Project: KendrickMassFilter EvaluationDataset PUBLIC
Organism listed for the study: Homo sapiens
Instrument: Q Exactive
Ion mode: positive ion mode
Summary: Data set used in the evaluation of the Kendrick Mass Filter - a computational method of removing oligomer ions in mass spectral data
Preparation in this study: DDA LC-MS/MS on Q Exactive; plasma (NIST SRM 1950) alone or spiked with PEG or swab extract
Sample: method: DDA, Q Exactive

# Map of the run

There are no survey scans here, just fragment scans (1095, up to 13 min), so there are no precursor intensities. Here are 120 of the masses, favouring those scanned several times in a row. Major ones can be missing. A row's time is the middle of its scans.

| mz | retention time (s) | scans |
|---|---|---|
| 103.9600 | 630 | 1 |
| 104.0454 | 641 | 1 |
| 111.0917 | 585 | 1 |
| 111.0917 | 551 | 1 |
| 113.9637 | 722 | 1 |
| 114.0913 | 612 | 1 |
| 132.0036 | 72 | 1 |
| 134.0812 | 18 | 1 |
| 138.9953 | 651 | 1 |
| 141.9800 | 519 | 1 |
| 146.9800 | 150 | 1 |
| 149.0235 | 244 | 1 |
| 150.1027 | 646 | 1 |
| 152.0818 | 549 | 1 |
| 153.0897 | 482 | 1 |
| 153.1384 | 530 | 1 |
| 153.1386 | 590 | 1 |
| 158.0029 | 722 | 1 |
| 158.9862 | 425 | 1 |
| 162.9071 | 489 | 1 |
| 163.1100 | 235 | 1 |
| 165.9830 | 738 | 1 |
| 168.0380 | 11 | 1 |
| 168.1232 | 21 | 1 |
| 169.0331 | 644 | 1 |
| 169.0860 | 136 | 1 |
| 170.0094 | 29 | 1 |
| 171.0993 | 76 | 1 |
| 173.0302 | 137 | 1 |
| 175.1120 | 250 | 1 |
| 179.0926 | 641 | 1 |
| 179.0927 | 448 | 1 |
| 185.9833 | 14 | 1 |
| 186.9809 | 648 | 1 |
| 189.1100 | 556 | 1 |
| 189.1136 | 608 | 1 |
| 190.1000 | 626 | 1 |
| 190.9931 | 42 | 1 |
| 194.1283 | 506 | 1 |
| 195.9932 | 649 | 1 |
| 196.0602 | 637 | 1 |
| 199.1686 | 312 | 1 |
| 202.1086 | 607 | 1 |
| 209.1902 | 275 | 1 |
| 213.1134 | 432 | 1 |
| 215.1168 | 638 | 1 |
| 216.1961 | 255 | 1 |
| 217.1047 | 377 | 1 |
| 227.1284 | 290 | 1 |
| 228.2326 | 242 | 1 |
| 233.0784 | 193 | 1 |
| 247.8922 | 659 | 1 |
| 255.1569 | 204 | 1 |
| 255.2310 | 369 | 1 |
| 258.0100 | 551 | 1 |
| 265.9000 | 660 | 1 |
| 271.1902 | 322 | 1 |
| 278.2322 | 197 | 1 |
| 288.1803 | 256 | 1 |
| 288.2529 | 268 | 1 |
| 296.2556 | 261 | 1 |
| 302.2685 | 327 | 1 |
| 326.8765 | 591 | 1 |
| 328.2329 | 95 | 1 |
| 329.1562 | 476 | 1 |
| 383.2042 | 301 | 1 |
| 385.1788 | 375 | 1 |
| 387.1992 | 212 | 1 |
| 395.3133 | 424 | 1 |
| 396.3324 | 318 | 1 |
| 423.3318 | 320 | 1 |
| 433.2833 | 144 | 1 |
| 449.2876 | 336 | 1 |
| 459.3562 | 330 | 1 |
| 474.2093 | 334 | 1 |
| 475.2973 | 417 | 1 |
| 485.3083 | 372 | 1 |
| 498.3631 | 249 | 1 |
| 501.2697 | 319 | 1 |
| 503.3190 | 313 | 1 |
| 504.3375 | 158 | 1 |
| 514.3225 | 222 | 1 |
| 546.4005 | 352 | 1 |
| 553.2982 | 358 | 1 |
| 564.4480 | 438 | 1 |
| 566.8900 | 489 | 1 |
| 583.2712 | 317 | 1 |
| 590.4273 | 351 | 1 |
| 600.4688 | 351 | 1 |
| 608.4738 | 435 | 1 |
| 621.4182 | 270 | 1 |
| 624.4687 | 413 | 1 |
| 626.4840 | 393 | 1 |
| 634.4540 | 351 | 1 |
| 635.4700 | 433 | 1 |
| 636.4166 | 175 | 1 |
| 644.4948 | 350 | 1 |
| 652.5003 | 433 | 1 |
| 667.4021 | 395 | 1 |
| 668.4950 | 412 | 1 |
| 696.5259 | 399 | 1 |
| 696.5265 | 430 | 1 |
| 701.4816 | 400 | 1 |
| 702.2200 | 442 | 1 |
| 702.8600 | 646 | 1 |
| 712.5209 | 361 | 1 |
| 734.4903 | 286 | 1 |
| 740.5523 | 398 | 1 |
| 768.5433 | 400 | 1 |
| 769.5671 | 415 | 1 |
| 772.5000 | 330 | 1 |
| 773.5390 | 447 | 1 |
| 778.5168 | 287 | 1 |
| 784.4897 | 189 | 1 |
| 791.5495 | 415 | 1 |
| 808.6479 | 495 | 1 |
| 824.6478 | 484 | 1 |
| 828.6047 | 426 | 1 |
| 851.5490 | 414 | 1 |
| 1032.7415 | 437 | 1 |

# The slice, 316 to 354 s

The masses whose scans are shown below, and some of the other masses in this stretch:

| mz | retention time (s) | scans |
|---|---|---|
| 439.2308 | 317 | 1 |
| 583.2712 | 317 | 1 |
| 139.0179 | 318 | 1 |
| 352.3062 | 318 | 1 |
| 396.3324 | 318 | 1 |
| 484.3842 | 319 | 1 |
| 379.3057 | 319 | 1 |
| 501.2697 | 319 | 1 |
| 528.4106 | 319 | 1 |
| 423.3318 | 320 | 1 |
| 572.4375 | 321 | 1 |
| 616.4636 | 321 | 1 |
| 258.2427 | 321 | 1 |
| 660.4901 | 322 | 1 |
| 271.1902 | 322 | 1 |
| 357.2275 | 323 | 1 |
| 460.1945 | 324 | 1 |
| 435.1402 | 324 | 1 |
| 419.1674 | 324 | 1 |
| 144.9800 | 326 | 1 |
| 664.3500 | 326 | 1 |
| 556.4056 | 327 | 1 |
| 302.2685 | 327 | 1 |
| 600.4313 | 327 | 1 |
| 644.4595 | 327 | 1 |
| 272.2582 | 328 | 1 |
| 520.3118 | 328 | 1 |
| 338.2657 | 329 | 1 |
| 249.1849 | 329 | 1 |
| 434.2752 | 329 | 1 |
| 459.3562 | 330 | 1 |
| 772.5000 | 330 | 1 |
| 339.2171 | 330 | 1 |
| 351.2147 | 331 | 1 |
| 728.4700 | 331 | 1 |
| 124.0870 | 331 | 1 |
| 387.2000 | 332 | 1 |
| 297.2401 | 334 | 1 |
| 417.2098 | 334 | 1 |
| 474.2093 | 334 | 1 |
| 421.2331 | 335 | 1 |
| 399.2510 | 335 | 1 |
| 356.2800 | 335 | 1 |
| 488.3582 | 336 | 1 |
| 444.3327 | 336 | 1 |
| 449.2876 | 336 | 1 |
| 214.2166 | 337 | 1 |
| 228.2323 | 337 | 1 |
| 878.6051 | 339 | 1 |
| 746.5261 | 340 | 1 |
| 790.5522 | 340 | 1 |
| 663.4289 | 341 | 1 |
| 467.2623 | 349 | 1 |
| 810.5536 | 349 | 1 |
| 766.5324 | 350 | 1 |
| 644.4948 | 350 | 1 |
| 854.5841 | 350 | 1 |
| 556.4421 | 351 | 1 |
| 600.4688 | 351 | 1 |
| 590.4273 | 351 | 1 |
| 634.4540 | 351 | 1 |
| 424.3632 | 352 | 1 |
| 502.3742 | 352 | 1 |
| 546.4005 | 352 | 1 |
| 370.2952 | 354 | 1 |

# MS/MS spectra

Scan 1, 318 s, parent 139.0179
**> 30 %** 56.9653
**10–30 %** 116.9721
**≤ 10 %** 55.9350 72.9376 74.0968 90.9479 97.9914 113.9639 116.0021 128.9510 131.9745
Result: Reads as inorganic or metal-containing ion.

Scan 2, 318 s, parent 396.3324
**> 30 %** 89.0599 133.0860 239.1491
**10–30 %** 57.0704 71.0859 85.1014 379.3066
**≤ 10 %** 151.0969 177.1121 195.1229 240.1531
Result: Tentatively 2-[2-[2-[2-(2-decoxyethoxy)ethoxy]ethoxy]ethoxy]ethanol, CCCCCCCCCCOCCOCCOCCOCCOCCO or a related isomer (C20H42O6, [M+NH4]+).
Annotated peaks:
  57.0704 C4H9+
  71.0859 C5H11+
  85.1014 C6H13+
  89.0599 C4H9O2+
  133.0860 C6H13O3+
  151.0969 C6H15O4+
  177.1121 C8H17O4+
  195.1229 C8H19O5+
  239.1491 C10H23O6+
  379.3066 C20H43O6+ (loss of NH3)

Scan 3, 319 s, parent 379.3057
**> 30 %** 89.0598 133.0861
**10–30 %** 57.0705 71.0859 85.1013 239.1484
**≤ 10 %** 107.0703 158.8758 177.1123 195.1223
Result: Elutes with scan 2, and the two masses fit one molecule, C20H42O6, as [M+NH4]+ there and [M+H]+ here. Tentatively 2-[2-[2-[2-(2-decoxyethoxy)ethoxy]ethoxy]ethoxy]ethanol, CCCCCCCCCCOCCOCCOCCOCCOCCO or a related isomer (C20H42O6, [M+H]+).
Annotated peaks:
  57.0705 C4H9+
  71.0859 C5H11+
  85.1013 C6H13+
  89.0598 C4H9O2+
  133.0861 C6H13O3+
  195.1223 C8H19O5+
  239.1484 C10H23O6+

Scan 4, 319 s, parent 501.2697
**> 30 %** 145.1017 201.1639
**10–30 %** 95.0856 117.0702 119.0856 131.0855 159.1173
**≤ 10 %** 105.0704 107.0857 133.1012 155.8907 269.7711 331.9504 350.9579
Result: Ion C25H41O10+, likely [M+H]+ of C25H40O10; structure open.
Annotated peaks:
  95.0856 C7H11+
  105.0704 C8H9+
  107.0857 C8H11+
  117.0702 C9H9+
  119.0856 C9H11+
  131.0855 C10H11+
  133.1012 C10H13+
  145.1017 C11H13+
  159.1173 C12H15+
  201.1639 C15H21+

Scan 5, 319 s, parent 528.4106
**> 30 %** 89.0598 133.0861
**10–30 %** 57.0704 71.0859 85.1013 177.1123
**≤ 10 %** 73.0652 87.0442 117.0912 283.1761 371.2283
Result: Likely CCCCCCCCCCOCCOCCOCCOCCOCCOCCOCCOCCO or a close isomer (C26H54O9, [M+NH4]+).
Annotated peaks:
  57.0704 C4H9+
  71.0859 C5H11+
  85.1013 C6H13+
  89.0598 C4H9O2+
  133.0861 C6H13O3+
  177.1123 C8H17O4+
  371.2283 C16H35O9+

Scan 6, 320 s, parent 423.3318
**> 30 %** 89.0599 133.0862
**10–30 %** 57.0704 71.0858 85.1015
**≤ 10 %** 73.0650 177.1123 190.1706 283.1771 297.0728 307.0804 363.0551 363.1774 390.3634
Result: Tentatively CCCCCCCCCCOCCOCCOCCOCCOCCOCCO or a related isomer (C22H46O7, [M+H]+).
Annotated peaks:
  57.0704 C4H9+
  71.0858 C5H11+
  85.1015 C6H13+
  89.0599 C4H9O2+
  133.0862 C6H13O3+
  177.1123 C8H17O4+

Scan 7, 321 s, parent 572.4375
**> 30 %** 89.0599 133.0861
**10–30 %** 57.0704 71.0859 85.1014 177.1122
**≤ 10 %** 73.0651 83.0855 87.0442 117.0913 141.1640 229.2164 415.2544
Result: Tentatively CCCCCCCCCCOCCOCCOCCOCCOCCOCCOCCOCCOCCO or a related isomer (C28H58O10, [M+NH4]+).
Annotated peaks:
  57.0704 C4H9+
  71.0859 C5H11+
  73.0651 C4H9O+
  85.1014 C6H13+
  87.0442 C4H7O2+
  89.0599 C4H9O2+
  117.0913 C6H13O2+
  133.0861 C6H13O3+
  141.1640 C10H21+
  177.1122 C8H17O4+
  229.2164 C14H29O2+

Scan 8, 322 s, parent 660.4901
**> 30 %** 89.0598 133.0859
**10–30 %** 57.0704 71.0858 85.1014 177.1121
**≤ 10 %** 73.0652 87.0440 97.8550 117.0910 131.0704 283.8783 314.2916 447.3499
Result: Tentatively CCCCCCCCCCOCCOCCOCCOCCOCCOCCOCCOCCOCCOCCOCCO or a related isomer (C32H66O12, [M+NH4]+).
Annotated peaks:
  57.0704 C4H9+
  71.0858 C5H11+
  85.1014 C6H13+
  87.0440 C4H7O2+
  89.0598 C4H9O2+
  117.0910 C6H13O2+
  133.0859 C6H13O3+
  177.1121 C8H17O4+

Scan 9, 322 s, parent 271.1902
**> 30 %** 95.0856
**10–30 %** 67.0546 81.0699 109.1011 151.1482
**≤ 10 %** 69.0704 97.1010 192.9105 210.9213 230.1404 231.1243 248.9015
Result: Ion C15H27O4+, likely [M+H]+ of C15H26O4; structure open.
Annotated peaks:
  67.0546 C5H7+
  69.0704 C5H9+
  81.0699 C6H9+
  95.0856 C7H11+
  109.1011 C8H13+
  151.1482 C11H19+

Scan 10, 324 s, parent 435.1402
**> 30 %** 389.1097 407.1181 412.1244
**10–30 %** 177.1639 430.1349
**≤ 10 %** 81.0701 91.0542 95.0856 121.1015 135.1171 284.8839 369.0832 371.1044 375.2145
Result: Low-mass fragments fit 135.1171 C10H15+, 121.1015 C9H13+, 95.0856 C7H11+, 91.0542 C7H7+, 81.0701 C6H9+.

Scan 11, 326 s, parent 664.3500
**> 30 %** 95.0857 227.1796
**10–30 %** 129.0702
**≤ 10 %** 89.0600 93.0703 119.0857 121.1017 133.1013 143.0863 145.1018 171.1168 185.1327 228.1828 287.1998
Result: Low-mass fragments fit 171.1168 C13H15+, 133.1013 C10H13+, 129.0702 C10H9+, 95.0857 C7H11+, 89.0600 C4H9O2+.

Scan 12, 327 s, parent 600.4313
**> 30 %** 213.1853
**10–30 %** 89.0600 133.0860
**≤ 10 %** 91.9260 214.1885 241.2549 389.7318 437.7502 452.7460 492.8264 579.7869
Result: Ion C29H62NO11+, likely [M+NH4]+ of C29H58O11; structure open.
Annotated peaks:
  89.0600 C4H9O2+
  133.0860 C6H13O3+
  213.1853 C13H25O2+
Structure candidates for C29H58O11 [M+NH4]+, most likely first:
  CCCCCCCCCCC(=O)OCCOCCOCCOCCOCCOCCOCCOCCOCCO (in silico), p=19%
  not listed, p=81%

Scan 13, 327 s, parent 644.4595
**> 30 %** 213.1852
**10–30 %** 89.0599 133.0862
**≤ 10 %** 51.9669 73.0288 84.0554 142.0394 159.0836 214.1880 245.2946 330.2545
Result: Ion C31H66NO12+, likely [M+NH4]+ of C31H62O12; structure open. Likely class: Fatty Acyls.
Annotated peaks:
  89.0599 C4H9O2+
  133.0862 C6H13O3+
  213.1852 C13H25O2+
Structure candidates for C31H62O12 [M+NH4]+, most likely first:
  CCCCCCCCCCC(=O)OCCOCCOCCOCCOCCOCCOCCOCCOCCOCCO (in silico), p=20%
  not listed, p=80%

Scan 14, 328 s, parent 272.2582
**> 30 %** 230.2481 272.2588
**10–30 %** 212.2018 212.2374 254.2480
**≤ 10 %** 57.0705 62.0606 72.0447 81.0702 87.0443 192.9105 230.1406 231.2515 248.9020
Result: Tentatively N-dodecyl-N-(2-hydroxyethyl)acetamide, CCCCCCCCCCCCN(CCO)C(C)=O or a related isomer (C16H33NO2, [M+H]+). Likely class: Carboxylic acids and derivatives.
Annotated peaks:
  57.0705 C4H9+
  62.0606 C2H8NO+
  87.0443 C4H7O2+
  212.2018 C13H26NO+ (loss of C3H8O)
  212.2374 C14H30N+ (loss of C2H4O2)
  230.2481 C14H32NO+ (loss of C2H2O)
  254.2480 C16H32NO+ (loss of H2O)
  272.2588 C16H34NO2+ (precursor)

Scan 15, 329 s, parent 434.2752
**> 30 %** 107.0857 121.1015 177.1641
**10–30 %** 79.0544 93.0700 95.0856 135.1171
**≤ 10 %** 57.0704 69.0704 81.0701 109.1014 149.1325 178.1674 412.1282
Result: Ion C21H40NO8+, likely [M+NH4]+ of C21H36O8; structure open.
Annotated peaks:
  57.0704 C4H9+
  79.0544 C6H7+
  81.0701 C6H9+
  93.0700 C7H9+
  95.0856 C7H11+
  107.0857 C8H11+
  109.1014 C8H13+
  121.1015 C9H13+
  135.1171 C10H15+
  149.1325 C11H17+
  177.1641 C13H21+

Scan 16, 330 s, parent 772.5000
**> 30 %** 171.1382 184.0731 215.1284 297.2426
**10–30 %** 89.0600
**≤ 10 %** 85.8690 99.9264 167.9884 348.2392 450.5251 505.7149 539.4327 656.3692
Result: Low-mass fragments fit 171.1382 C10H19O2+, 89.0600 C4H9O2+.

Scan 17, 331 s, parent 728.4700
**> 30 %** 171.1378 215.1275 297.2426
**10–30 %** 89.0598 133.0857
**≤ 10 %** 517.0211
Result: Ranked ion formulas (unconfirmed): C35H71NO12P+ 0.28. Low-mass fragments fit 171.1378 C10H19O2+, 133.0857 C6H13O3+, 89.0598 C4H9O2+.

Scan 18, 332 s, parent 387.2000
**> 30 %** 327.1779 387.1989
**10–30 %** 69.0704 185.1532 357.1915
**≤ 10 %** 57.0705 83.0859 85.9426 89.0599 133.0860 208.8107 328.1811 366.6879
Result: Neutral losses: C2H4O2 to 327.1779. Low-mass fragments fit 133.0860 C6H13O3+, 89.0599 C4H9O2+, 83.0859 C6H11+, 69.0704 C5H9+.

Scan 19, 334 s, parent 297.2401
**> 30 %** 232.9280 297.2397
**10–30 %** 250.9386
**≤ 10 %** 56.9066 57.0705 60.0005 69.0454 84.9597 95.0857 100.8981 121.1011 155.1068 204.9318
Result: Reads as inorganic or metal-containing ion.

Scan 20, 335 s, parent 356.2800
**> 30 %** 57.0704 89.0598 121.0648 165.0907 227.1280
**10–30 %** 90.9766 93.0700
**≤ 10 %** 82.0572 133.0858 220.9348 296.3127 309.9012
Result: [M+NH4]+ of C20H34O4, probably CC(C)(C)CC(C)(C)c1ccc(OCCOCCOCCO)cc1.
Annotated peaks:
  57.0704 C4H9+ (piece *C(C)(C)C)
  93.0700 C7H9+
  121.0648 C8H9O+
  165.0907 C10H13O2+
  227.1280 C12H19O4+ (piece *c1ccc(OCCOCCOCCO)cc1)
Structure candidates for C20H34O4 [M+NH4]+, most likely first:
  CC(C)(C)CC(C)(C)c1ccc(OCCOCCOCCO)cc1, p=72%
  not listed, p=28%

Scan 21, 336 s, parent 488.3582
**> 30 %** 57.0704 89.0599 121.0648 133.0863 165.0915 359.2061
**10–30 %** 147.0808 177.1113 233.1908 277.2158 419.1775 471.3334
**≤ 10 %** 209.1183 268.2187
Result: [M+NH4]+ of C26H46O7, probably CC(C)(C)CC(C)(C)c1ccc(OCCOCCOCCOCCOCCOCCO)cc1.
Annotated peaks:
  57.0704 C4H9+ (piece *C(C)(C)C)
  121.0648 C8H9O+
  147.0808 C10H11O+
  165.0915 C10H13O2+
  209.1183 C12H17O3+
  233.1908 C16H25O+ (piece *CCOc1ccc(C(C)(C)CC(C)(C)C)cc1)
  359.2061 C18H31O7+ (piece *c1ccc(OCCOCCOCCOCCOCCOCCO)cc1)
  471.3334 C26H47O7+ (loss of NH3)
Structure candidates for C26H46O7 [M+NH4]+, most likely first:
  CC(C)(C)CC(C)(C)c1ccc(OCCOCCOCCOCCOCCOCCO)cc1, p=77%
  not listed, p=23%

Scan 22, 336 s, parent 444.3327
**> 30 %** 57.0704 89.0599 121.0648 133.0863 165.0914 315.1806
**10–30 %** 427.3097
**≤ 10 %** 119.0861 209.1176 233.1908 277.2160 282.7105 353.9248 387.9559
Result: [M+NH4]+ of C24H42O6, probably CC(C)(C)CC(C)(C)c1ccc(OCCOCCOCCOCCOCCO)cc1. Likely class: Benzene and substituted derivatives.
Annotated peaks:
  57.0704 C4H9+ (piece *C(C)(C)C)
  119.0861 C9H11+
  121.0648 C8H9O+
  165.0914 C10H13O2+
  209.1176 C12H17O3+
  233.1908 C16H25O+ (piece *CCOc1ccc(C(C)(C)CC(C)(C)C)cc1)
  315.1806 C16H27O6+ (piece *c1ccc(OCCOCCOCCOCCOCCO)cc1)
Structure candidates for C24H42O6 [M+NH4]+, most likely first:
  CC(C)(C)CC(C)(C)c1ccc(OCCOCCOCCOCCOCCO)cc1, p=76%
  not listed, p=24%

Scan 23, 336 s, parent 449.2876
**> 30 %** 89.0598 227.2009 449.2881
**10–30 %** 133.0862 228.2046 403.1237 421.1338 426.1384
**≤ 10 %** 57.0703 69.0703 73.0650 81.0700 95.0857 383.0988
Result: Appears at about the same time as scan 22, and together they fit one molecule, C24H42O6, as [M+NH4]+ there and [M+Na]+ here. [M+Na]+ of C24H42O6, probably CC(C)(C)CC(C)(C)c1ccc(OCCOCCOCCOCCOCCO)cc1. Likely class: Benzene and substituted derivatives. This ion alone may not settle the call.
Annotated peaks:
  57.0703 C4H9+ (piece *C(C)(C)C)
  73.0650 C4H9O+
  81.0700 C6H9+
  95.0857 C7H11+
  227.2009 C14H27O2+
  449.2881 C24H42NaO6+ (precursor)

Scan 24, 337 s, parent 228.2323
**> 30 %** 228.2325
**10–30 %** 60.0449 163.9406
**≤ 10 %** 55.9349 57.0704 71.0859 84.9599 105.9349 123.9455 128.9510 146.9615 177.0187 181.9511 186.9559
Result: Tentatively N-dodecylacetamide, CCCCCCCCCCCCNC(C)=O or a related isomer (C14H29NO, [M+H]+).

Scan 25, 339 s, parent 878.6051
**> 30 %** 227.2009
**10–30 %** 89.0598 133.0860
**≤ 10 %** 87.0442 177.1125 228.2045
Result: Likely CCCCCCCCCCCC(=O)OCCOCCOCCOCCOCCOCCOCCOCCOCCOCCOCCOCCOCCOCCOCCO or a close isomer (C42H84O17, [M+NH4]+). Likely class: Fatty Acyls.
Annotated peaks:
  87.0442 C4H7O2+
  89.0598 C4H9O2+
  133.0860 C6H13O3+
  227.2009 C14H27O2+

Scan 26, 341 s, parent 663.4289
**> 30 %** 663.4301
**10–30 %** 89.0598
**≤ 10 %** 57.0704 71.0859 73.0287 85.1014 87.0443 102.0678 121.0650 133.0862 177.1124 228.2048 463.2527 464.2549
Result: Low-mass fragments fit 133.0862 C6H13O3+, 121.0650 C8H9O+, 89.0598 C4H9O2+, 87.0443 C4H7O2+, 85.1014 C6H13+, 73.0287 C3H5O2+, 71.0859 C5H11+, 57.0704 C4H9+.

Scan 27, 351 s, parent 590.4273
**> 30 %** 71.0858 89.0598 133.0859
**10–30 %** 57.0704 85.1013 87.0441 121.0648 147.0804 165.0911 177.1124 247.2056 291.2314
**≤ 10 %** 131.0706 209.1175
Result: Tentatively CCCCCCCCCc1ccc(OCCOCCOCCOCCOCCOCCOCCOCCO)cc1 or a related isomer (C31H56O9, [M+NH4]+).
Annotated peaks:
  57.0704 C4H9+
  71.0858 C5H11+
  85.1013 C6H13+
  87.0441 C4H7O2+
  121.0648 C8H9O+
  131.0706 C6H11O3+
  147.0804 C10H11O+
  165.0911 C10H13O2+
  209.1175 C12H17O3+
  247.2056 C17H27O+
  291.2314 C19H31O2+
Structure candidates for C31H56O9 [M+NH4]+, most likely first:
  CCCCCCCCCc1ccc(OCCOCCOCCOCCOCCOCCOCCOCCO)cc1, p=30%
  CCCCCCC(C)(C)c1ccc(OCCOCCOCCOCCOCCOCCOCCOCCO)cc1, p=20%
  not listed, p=50%

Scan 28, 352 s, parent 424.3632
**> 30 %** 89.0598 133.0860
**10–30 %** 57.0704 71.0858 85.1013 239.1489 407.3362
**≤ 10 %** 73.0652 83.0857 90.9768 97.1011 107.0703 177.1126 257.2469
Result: Tentatively Laureth-5, CCCCCCCCCCCCOCCOCCOCCOCCOCCO or a related isomer (C22H46O6, [M+NH4]+). Likely class: Organooxygen compounds.
Annotated peaks:
  57.0704 C4H9+
  71.0858 C5H11+
  85.1013 C6H13+
  97.1011 C7H13+
  239.1489 C10H23O6+
  407.3362 C22H47O6+ (loss of NH3)

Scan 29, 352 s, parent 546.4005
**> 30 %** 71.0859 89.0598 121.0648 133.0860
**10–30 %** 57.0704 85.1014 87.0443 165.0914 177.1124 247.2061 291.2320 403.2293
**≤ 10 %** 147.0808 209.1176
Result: Tentatively CCCCCCCCCc1ccc(OCCOCCOCCOCCOCCOCCOCCO)cc1 or a related isomer (C29H52O8, [M+NH4]+).
Annotated peaks:
  57.0704 C4H9+
  71.0859 C5H11+
  85.1014 C6H13+
  87.0443 C4H7O2+
  121.0648 C8H9O+
  147.0808 C10H11O+
  165.0914 C10H13O2+
  209.1176 C12H17O3+
  247.2061 C17H27O+
  291.2320 C19H31O2+
Structure candidates for C29H52O8 [M+NH4]+, most likely first:
  CCCCCCCCCc1ccc(OCCOCCOCCOCCOCCOCCOCCO)cc1, p=22%
  CCCCCCC(C)(C)c1ccc(OCCOCCOCCOCCOCCOCCOCCO)cc1, p=18%
  not listed, p=60%

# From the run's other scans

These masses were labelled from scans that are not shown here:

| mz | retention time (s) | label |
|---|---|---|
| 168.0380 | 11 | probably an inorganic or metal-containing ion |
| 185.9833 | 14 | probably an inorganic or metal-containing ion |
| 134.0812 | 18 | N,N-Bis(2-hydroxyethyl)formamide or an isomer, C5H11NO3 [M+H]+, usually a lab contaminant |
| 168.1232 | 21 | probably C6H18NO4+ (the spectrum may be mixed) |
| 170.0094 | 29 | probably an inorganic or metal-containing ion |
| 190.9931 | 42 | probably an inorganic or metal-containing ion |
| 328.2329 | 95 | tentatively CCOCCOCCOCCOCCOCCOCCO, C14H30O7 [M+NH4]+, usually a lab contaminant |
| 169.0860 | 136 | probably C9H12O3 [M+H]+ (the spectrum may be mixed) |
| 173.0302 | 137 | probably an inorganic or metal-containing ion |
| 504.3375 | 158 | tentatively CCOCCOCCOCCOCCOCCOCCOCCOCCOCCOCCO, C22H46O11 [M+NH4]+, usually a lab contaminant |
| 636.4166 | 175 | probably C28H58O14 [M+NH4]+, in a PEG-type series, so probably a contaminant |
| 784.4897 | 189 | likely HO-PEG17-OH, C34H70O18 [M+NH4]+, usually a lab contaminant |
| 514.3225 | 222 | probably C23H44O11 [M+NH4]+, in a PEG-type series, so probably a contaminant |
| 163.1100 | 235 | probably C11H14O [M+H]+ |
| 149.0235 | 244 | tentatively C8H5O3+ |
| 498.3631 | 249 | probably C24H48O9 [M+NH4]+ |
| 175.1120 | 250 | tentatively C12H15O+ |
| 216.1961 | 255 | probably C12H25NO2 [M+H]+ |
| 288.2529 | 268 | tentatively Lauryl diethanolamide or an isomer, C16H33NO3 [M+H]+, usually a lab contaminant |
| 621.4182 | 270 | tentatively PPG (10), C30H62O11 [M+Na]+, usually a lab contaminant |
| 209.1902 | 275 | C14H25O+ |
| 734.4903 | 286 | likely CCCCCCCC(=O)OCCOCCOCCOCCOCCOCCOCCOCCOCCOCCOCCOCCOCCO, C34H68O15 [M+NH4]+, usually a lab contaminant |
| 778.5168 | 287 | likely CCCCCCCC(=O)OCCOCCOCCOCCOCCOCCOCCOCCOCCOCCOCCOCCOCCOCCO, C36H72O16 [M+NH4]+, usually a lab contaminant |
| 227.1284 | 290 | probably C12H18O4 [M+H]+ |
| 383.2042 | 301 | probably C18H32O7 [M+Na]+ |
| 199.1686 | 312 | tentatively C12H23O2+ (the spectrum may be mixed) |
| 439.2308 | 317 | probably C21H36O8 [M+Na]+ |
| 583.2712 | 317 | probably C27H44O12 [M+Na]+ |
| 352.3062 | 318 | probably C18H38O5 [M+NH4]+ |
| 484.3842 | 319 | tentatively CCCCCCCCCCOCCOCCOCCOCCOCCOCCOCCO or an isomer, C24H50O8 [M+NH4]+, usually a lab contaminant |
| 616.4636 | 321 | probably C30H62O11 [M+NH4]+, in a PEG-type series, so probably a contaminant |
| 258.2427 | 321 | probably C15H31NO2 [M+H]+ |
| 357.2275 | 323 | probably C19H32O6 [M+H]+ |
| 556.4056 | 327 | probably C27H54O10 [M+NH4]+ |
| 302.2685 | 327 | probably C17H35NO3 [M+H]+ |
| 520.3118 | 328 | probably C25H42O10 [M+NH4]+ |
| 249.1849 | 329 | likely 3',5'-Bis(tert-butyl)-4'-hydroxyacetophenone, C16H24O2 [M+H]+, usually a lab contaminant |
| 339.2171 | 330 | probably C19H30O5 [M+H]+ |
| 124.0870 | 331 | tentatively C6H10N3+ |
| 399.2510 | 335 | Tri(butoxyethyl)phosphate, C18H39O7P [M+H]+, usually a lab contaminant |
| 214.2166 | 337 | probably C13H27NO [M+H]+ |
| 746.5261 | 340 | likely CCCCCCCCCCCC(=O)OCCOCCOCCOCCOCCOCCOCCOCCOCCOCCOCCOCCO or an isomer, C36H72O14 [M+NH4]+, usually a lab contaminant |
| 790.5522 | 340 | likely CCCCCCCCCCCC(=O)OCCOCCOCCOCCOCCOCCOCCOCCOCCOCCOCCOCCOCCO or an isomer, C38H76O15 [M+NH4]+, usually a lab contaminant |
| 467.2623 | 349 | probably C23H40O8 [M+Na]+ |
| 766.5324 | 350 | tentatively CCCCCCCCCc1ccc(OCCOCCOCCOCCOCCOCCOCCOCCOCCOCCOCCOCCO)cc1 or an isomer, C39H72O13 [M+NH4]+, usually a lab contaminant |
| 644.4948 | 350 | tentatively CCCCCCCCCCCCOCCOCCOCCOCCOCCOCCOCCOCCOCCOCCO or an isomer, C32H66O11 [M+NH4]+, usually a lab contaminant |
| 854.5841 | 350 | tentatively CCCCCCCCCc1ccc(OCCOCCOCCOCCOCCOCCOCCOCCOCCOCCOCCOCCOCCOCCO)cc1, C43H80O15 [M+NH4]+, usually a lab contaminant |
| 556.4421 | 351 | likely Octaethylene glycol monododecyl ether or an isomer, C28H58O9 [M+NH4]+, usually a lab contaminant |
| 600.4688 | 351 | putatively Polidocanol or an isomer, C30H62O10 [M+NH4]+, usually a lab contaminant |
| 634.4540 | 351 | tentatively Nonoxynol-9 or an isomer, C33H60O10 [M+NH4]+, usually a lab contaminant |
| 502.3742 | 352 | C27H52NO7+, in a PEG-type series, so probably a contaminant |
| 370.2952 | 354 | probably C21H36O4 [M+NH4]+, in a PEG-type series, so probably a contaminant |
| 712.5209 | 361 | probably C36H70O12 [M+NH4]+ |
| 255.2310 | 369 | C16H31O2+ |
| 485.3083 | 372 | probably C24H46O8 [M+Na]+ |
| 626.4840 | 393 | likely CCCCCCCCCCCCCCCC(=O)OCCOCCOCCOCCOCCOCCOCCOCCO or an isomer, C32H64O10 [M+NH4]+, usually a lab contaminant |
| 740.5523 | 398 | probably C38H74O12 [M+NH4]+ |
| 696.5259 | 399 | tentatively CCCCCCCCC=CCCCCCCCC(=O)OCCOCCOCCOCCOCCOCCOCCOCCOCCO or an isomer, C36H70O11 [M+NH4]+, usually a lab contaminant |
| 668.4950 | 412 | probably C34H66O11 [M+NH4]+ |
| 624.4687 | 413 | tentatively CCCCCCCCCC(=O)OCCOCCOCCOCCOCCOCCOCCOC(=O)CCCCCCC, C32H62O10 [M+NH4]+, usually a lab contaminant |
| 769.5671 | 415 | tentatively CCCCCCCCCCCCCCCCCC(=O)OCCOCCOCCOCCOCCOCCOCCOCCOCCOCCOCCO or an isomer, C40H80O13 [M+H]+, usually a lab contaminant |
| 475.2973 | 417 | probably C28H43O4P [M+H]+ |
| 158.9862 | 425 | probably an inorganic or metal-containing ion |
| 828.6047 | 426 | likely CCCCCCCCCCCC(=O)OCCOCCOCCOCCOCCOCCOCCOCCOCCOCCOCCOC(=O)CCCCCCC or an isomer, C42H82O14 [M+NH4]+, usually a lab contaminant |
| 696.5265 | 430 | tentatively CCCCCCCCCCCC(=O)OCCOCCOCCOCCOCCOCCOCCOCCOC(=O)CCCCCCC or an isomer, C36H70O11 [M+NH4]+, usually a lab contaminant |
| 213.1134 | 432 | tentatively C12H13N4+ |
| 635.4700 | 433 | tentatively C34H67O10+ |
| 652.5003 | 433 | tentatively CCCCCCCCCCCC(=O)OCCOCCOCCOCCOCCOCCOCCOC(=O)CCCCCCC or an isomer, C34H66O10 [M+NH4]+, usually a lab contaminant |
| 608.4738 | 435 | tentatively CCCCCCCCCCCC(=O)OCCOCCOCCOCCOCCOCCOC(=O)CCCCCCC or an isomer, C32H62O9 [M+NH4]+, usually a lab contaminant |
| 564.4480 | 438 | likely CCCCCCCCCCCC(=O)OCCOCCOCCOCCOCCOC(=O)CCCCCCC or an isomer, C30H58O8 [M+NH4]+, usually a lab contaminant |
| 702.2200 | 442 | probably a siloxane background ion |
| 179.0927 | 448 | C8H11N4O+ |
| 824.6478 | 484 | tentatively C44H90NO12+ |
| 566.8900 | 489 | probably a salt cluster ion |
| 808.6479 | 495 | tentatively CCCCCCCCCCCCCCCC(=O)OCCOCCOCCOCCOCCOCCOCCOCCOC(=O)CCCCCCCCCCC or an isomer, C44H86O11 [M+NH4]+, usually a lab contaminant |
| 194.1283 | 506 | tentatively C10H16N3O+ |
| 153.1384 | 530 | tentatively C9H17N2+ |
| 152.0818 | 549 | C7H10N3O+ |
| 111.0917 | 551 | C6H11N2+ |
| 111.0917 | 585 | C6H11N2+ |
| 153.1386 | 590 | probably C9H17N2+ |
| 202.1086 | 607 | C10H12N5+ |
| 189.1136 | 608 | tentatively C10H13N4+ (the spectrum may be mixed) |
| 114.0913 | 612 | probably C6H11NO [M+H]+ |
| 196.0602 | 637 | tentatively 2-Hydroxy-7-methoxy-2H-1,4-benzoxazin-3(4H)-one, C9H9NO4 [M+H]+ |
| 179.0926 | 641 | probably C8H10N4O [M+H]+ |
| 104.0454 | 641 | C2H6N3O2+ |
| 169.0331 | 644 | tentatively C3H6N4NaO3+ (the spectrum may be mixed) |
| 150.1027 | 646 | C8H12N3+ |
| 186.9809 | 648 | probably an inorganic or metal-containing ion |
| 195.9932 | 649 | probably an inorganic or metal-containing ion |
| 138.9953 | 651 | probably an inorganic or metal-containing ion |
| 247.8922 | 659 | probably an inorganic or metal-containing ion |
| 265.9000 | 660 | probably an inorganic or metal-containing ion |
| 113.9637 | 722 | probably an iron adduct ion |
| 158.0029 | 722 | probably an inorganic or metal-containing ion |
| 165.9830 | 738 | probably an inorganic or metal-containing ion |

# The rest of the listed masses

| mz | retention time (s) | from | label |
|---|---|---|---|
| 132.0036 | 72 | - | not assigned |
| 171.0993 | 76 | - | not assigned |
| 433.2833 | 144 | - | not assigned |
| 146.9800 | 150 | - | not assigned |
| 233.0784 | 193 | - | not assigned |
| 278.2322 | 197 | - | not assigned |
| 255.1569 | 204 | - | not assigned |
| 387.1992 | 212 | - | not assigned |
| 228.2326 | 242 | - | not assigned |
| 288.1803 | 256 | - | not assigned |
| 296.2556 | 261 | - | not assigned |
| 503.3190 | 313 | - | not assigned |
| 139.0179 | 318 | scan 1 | probably an inorganic or metal-containing ion |
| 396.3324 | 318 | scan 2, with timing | probably [M+NH4]+ of the molecule that gives 379.3057 (C20H42O6), usually a lab contaminant |
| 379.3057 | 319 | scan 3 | tentatively 2-[2-[2-[2-(2-decoxyethoxy)ethoxy]ethoxy]ethoxy]ethanol or an isomer, C20H42O6 [M+H]+, usually a lab contaminant |
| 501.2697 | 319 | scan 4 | probably C25H40O10 [M+H]+ |
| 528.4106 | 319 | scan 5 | likely CCCCCCCCCCOCCOCCOCCOCCOCCOCCOCCOCCO or an isomer, C26H54O9 [M+NH4]+, usually a lab contaminant |
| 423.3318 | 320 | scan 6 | tentatively CCCCCCCCCCOCCOCCOCCOCCOCCOCCO or an isomer, C22H46O7 [M+H]+, usually a lab contaminant |
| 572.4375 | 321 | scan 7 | tentatively CCCCCCCCCCOCCOCCOCCOCCOCCOCCOCCOCCOCCO or an isomer, C28H58O10 [M+NH4]+, usually a lab contaminant |
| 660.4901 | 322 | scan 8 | tentatively CCCCCCCCCCOCCOCCOCCOCCOCCOCCOCCOCCOCCOCCOCCO or an isomer, C32H66O12 [M+NH4]+, usually a lab contaminant |
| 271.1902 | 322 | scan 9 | probably C15H26O4 [M+H]+ |
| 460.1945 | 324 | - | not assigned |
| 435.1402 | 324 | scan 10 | not assigned |
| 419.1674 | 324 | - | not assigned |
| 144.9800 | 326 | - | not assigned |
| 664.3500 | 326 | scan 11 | not assigned |
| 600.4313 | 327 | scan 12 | probably C29H58O11 [M+NH4]+ |
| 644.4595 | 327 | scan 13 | probably C31H62O12 [M+NH4]+ |
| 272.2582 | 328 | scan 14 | tentatively N-dodecyl-N-(2-hydroxyethyl)acetamide or an isomer, C16H33NO2 [M+H]+, usually a lab contaminant |
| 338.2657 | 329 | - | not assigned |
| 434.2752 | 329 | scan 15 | probably C21H36O8 [M+NH4]+ |
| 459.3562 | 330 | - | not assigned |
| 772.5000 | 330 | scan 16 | not assigned |
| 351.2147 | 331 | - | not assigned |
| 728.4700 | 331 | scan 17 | not assigned |
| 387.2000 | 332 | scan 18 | not assigned |
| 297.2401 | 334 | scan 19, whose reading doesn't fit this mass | not assigned |
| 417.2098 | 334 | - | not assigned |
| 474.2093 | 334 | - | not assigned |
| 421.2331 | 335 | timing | probably [M+Na]+ of the molecule that gives 399.2510 (Tri(butoxyethyl)phosphate), usually a lab contaminant |
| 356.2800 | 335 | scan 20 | likely CC(C)(C)CC(C)(C)c1ccc(OCCOCCOCCO)cc1, C20H34O4 [M+NH4]+, usually a lab contaminant |
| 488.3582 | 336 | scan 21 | likely CC(C)(C)CC(C)(C)c1ccc(OCCOCCOCCOCCOCCOCCO)cc1, C26H46O7 [M+NH4]+, usually a lab contaminant |
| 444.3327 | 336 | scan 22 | likely CC(C)(C)CC(C)(C)c1ccc(OCCOCCOCCOCCOCCO)cc1, C24H42O6 [M+NH4]+, usually a lab contaminant |
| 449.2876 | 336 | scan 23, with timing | probably [M+Na]+ of the molecule that gives 444.3327 (likely CC(C)(C)CC(C)(C)c1ccc(OCCOCCOCCOCCOCCO)cc1), usually a lab contaminant |
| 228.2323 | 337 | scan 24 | tentatively N-dodecylacetamide or an isomer, C14H29NO [M+H]+, usually a lab contaminant |
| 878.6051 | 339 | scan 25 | likely CCCCCCCCCCCC(=O)OCCOCCOCCOCCOCCOCCOCCOCCOCCOCCOCCOCCOCCOCCOCCO or an isomer, C42H84O17 [M+NH4]+, usually a lab contaminant |
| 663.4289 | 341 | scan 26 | not assigned |
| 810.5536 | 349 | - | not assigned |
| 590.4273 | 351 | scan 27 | tentatively CCCCCCCCCc1ccc(OCCOCCOCCOCCOCCOCCOCCOCCO)cc1 or an isomer, C31H56O9 [M+NH4]+, usually a lab contaminant |
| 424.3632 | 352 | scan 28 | tentatively Laureth-5 or an isomer, C22H46O6 [M+NH4]+, usually a lab contaminant |
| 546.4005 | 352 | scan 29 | tentatively CCCCCCCCCc1ccc(OCCOCCOCCOCCOCCOCCOCCO)cc1 or an isomer, C29H52O8 [M+NH4]+, usually a lab contaminant |
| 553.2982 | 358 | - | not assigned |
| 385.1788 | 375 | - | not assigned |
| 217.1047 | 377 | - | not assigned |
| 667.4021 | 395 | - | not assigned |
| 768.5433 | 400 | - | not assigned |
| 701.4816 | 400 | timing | probably [M+Na]+ of the molecule that gives 696.5259 (C36H70O11), usually a lab contaminant |
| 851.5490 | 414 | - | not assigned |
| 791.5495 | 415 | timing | probably [M+Na]+ of the molecule that gives 769.5671 (C40H80O13), usually a lab contaminant |
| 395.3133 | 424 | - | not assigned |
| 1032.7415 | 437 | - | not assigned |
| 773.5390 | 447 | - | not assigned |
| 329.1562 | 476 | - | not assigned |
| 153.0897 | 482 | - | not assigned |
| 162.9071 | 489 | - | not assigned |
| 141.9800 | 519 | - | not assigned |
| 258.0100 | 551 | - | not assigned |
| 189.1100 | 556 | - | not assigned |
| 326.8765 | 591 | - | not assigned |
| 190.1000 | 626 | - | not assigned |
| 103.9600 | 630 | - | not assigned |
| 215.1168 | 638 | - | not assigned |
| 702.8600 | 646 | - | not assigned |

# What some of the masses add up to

- At 319 s, 2 masses probably come from one molecule, tentatively 2-[2-[2-[2-(2-decoxyethoxy)ethoxy]ethoxy]ethoxy]ethanol or an isomer (C20H42O6), usually a lab contaminant: 379.3057 [M+H]+ and 396.3324 [M+NH4]+.
- At 335 s, 2 masses probably come from one molecule, Tri(butoxyethyl)phosphate (C18H39O7P), usually a lab contaminant: 399.2510 [M+H]+ and 421.2331 [M+Na]+.
- At 336 s, 2 masses probably come from one molecule, likely CC(C)(C)CC(C)(C)c1ccc(OCCOCCOCCOCCOCCO)cc1 (C24H42O6), usually a lab contaminant: 444.3327 [M+NH4]+ and 449.2876 [M+Na]+.
- At 399 s, 2 masses probably come from one molecule, tentatively CCCCCCCCC=CCCCCCCCC(=O)OCCOCCOCCOCCOCCOCCOCCOCCOCCO or an isomer (C36H70O11), usually a lab contaminant: 696.5259 [M+NH4]+ and 701.4816 [M+Na]+.
- At 415 s, 2 masses probably come from one molecule, tentatively CCCCCCCCCCCCCCCCCC(=O)OCCOCCOCCOCCOCCOCCOCCOCCOCCOCCOCCO or an isomer (C40H80O13), usually a lab contaminant: 769.5671 [M+H]+ and 791.5495 [M+Na]+.